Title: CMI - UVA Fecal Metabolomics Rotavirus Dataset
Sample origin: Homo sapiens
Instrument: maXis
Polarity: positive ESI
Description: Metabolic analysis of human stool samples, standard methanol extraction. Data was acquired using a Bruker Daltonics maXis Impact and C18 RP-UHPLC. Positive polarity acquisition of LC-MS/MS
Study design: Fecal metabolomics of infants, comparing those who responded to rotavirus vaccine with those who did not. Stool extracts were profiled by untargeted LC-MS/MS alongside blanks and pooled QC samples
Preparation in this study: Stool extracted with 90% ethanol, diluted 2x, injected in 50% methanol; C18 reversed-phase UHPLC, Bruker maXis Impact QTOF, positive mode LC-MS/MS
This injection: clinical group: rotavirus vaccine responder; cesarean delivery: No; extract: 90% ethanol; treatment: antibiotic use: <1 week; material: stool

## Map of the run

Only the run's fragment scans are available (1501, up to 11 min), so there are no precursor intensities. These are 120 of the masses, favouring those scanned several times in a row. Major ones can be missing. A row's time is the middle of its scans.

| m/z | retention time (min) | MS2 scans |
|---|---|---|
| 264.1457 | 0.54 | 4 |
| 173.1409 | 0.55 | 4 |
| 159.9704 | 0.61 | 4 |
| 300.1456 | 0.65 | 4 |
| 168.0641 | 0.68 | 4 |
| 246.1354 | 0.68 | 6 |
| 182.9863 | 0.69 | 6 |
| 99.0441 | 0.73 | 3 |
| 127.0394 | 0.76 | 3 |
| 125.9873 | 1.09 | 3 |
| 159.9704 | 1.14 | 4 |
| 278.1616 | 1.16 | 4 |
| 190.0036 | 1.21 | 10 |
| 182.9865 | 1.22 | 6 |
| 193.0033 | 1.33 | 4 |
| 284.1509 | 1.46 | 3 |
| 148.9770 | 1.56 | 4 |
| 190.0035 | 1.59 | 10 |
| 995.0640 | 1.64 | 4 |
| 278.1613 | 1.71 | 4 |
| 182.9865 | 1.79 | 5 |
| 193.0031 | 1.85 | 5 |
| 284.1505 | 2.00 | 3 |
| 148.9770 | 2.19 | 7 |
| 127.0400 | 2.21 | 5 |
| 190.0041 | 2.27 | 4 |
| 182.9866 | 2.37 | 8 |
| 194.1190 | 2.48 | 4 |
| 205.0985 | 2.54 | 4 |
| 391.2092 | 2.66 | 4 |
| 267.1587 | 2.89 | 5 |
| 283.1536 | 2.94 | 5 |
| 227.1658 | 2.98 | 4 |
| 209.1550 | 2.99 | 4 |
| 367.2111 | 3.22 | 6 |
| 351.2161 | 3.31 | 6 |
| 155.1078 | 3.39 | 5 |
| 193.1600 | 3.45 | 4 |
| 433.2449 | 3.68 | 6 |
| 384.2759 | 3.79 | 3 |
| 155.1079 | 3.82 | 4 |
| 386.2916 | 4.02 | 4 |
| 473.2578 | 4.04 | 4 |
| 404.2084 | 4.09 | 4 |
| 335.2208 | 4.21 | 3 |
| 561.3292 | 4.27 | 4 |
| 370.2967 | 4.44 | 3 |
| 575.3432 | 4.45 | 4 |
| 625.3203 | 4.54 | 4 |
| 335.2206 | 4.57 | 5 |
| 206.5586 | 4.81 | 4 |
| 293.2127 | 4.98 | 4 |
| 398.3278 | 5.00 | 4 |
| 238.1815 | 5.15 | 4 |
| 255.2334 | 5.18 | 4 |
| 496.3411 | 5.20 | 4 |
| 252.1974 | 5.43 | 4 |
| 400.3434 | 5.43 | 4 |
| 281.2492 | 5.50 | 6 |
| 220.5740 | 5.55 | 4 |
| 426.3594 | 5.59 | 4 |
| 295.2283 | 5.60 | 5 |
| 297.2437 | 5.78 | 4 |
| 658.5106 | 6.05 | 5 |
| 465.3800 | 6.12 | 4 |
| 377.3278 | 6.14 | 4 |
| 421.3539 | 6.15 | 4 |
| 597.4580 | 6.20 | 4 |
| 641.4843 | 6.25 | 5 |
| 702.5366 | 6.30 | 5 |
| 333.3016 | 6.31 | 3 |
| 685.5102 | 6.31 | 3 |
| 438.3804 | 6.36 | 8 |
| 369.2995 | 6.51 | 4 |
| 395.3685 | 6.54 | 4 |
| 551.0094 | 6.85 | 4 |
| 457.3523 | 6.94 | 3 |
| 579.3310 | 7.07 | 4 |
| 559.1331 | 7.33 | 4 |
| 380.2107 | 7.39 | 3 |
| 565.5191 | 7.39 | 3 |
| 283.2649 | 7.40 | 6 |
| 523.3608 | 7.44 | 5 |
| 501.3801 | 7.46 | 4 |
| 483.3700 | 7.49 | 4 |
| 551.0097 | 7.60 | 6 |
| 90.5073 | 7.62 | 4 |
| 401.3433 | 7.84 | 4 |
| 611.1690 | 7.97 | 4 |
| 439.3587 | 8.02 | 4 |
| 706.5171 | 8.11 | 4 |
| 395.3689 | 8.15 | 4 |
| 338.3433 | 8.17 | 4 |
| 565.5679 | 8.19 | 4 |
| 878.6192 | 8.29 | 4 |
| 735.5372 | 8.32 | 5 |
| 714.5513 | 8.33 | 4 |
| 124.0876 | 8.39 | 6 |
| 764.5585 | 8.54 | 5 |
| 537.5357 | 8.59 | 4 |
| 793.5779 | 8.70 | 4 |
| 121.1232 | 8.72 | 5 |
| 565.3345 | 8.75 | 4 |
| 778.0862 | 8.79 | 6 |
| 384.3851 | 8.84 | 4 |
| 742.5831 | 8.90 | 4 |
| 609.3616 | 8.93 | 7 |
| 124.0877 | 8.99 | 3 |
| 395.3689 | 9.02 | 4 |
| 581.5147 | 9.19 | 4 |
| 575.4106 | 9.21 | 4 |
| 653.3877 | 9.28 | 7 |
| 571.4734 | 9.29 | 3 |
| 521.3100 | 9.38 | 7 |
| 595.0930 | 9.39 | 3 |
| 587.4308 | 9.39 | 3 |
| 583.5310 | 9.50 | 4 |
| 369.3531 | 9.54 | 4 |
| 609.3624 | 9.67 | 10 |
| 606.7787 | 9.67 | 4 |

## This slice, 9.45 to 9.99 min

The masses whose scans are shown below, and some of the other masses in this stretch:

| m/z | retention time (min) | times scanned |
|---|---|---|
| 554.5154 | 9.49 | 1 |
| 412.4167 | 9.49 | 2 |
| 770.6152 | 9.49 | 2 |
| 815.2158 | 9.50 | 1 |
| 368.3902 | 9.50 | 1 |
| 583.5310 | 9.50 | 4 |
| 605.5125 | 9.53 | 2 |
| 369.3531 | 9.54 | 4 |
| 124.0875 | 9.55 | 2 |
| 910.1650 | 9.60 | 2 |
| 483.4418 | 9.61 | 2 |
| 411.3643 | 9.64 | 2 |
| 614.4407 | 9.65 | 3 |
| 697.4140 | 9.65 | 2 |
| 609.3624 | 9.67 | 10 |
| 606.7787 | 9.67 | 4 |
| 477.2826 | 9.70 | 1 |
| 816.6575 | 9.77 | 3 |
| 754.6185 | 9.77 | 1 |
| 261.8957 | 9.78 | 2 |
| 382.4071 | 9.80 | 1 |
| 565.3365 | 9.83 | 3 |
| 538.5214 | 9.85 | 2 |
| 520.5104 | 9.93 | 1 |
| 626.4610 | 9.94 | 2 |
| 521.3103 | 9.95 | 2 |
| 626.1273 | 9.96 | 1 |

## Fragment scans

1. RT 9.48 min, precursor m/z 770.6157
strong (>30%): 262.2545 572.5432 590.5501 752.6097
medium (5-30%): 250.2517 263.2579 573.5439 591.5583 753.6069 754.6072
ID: [M+H]+ of HexCer 38:2;O3, C44H83NO9.
Assigned peaks: m/z 752.6097 C44H82NO8+ (H2O lost) | m/z 573.5439 C42H69+ | m/z 572.5432 C38H70NO2+ (C6H14O7 lost) | m/z 262.2545 C18H32N+

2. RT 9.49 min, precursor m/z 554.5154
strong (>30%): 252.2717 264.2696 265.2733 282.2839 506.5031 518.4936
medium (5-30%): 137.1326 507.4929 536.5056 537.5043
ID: Likely formula C34H67NO4 ([M+H]+, ion C34H68NO4+).

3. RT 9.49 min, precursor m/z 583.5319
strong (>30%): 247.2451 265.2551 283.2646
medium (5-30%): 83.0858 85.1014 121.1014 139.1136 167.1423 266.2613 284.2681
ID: Likely formula C36H70O5 ([M+H]+, ion C36H71O5+). Likely class: Fatty Acyls.
Possible structures for C36H70O5 [M+H]+ (probability): 13% 12-(12-hydroxyoctadecanoyloxy)octadecanoic acid, CCCCCCC(O)CCCCCCCCCCC(=O)OC(CCCCCC)CCCCCCCCCCC(=O)O | 6% 12-(7-hydroxyoctadecanoyloxy)octadecanoic acid, CCCCCCCCCCCC(O)CCCCCC(=O)OC(CCCCCC)CCCCCCCCCCC(=O)O | 81% none of these
Assigned peaks: m/z 283.2646 C18H35O2+ | m/z 265.2551 C18H33O+ | m/z 121.1014 C9H13+ | m/z 85.1014 C6H13+ | m/z 83.0858 C6H11+

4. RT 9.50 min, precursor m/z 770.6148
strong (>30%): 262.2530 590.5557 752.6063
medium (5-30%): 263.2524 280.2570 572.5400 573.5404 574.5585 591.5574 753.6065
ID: Likely formula C44H83NO9 ([M+H]+, ion C44H84NO9+). Likely class: Sphingolipids.
Assigned peaks: m/z 752.6063 C44H82NO8+ (H2O lost) | m/z 590.5557 C38H72NO3+ (C6H12O6 lost) | m/z 574.5585 C38H72NO2+ (C6H12O7 lost) | m/z 573.5404 C42H69+ | m/z 262.2530 C18H32N+

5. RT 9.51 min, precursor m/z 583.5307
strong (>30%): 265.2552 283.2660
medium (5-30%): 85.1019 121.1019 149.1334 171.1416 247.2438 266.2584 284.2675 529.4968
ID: Likely formula C36H70O5 ([M+H]+, ion C36H71O5+). Likely class: Fatty Acyls.
Possible structures for C36H70O5 [M+H]+ (probability): 13% 12-(12-hydroxyoctadecanoyloxy)octadecanoic acid, CCCCCCC(O)CCCCCCCCCCC(=O)OC(CCCCCC)CCCCCCCCCCC(=O)O | 6% 12-(7-hydroxyoctadecanoyloxy)octadecanoic acid, CCCCCCCCCCCC(O)CCCCCC(=O)OC(CCCCCC)CCCCCCCCCCC(=O)O | 81% none of these
Assigned peaks: m/z 283.2660 C18H35O2+ | m/z 265.2552 C18H33O+ | m/z 247.2438 C18H31+ | m/z 149.1334 C11H17+ | m/z 121.1019 C9H13+ | m/z 85.1019 C6H13+

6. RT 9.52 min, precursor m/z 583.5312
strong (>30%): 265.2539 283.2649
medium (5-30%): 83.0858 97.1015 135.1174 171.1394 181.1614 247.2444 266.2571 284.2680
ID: Ion formula C36H71O5+; adduct and structure open. Likely class: Fatty Acyls.
Assigned peaks: m/z 283.2649 C18H35O2+ | m/z 265.2539 C18H33O+ | m/z 247.2444 C18H31+ | m/z 171.1394 C10H19O2+ | m/z 135.1174 C10H15+ | m/z 97.1015 C7H13+ | m/z 83.0858 C6H11+

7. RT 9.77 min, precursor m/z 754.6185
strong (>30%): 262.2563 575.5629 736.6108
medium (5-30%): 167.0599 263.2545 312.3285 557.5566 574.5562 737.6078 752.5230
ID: Ion formula probably C44H84NO8+. Some main peaks are unassigned, so the spectrum may be mixed.

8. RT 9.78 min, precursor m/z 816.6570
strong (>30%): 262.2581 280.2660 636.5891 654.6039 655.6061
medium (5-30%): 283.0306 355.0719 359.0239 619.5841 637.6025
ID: A weak lead: HexCer 40:1;O4, C46H89NO10, [M+H]+.
Assigned peaks: m/z 654.6039 C40H80NO5+ (C6H10O5 lost) | m/z 636.5891 C44H76O2+• | m/z 619.5841 C44H75O+ | m/z 280.2660 C18H34NO+

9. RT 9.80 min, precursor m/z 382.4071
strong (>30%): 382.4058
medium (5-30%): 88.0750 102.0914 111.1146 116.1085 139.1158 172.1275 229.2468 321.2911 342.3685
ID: Low-mass fragments fit 116.1085 C6H14NO+.

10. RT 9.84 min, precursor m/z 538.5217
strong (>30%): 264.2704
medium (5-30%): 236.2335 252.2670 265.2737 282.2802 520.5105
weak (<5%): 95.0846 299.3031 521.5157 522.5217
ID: The fragments point to ceramide: Cer 18:1;O2/16:0, C34H67NO3, [M+H]+. Double-bond positions are not determined.
Assigned peaks: m/z 520.5105 C34H66NO2+ (H2O lost) | m/z 282.2802 C18H36NO+ | m/z 264.2704 C18H34N+

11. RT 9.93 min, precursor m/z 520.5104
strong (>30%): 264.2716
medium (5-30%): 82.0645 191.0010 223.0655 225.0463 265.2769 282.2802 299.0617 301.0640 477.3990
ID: Elutes with scan 10, and the two masses fit one molecule, C34H67NO3, as [M+H]+ there and [M+H-H2O]+ here. Fragments are those of a ceramide. Mass fits Cer 18:1;O2/16:0, C34H67NO3, as [M+H-H2O]+. Double-bond positions are not determined.
Assigned peaks: m/z 282.2802 C18H36NO+ | m/z 264.2716 C18H34N+

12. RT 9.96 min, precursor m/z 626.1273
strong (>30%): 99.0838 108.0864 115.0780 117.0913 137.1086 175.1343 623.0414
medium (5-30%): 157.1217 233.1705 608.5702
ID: Low-mass fragments fit 137.1086 C8H13N2+.

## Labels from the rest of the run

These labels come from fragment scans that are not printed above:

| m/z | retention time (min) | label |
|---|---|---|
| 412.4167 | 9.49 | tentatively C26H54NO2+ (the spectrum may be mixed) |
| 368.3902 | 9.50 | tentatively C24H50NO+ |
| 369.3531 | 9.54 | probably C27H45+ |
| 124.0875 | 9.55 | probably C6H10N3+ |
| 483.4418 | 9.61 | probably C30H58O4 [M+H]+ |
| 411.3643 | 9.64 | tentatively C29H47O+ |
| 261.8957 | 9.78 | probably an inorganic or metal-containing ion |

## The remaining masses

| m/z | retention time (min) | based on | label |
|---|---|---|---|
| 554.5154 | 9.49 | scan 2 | probably C34H67NO4 [M+H]+ |
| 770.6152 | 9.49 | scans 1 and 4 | HexCer 38:2;O3, C44H83NO9 [M+H]+ |
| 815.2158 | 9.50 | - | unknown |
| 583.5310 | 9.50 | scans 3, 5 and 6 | probably C36H70O5 [M+H]+ |
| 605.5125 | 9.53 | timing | probably [M+Na]+ of the molecule that gives 583.5310 (C36H70O5) |
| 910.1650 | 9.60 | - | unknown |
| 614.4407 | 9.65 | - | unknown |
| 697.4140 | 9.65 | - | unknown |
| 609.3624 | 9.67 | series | likely an ethoxylated polymer, one of a series with steps of C2H4O |
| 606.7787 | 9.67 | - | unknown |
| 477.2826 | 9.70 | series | likely an ethoxylated polymer, one of a series with steps of C2H4O |
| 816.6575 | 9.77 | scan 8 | tentatively HexCer 40:1;O4, C46H89NO10 [M+H]+ |
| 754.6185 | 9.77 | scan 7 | tentatively C44H84NO8+ (the spectrum may be mixed) |
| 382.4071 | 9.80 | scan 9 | unknown |
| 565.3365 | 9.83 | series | likely an ethoxylated polymer, one of a series with steps of C2H4O |
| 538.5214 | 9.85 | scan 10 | Cer 18:1;O2/16:0, C34H67NO3 [M+H]+ |
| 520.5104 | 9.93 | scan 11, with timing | probably [M+H-H2O]+ of the molecule that gives 538.5214 (Cer 18:1;O2/16:0) |
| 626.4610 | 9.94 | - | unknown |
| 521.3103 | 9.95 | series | likely an ethoxylated polymer, one of a series with steps of C2H4O |
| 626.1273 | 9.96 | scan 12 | unknown |

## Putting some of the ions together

- At 9.50 min, 2 masses probably come from one molecule, C36H70O5: 583.5310 [M+H]+ and 605.5125 [M+Na]+.
- At 9.85 min, 2 masses probably come from one molecule, Cer 18:1;O2/16:0 (C34H67NO3): 538.5214 [M+H]+ and 520.5104 [M+H-H2O]+.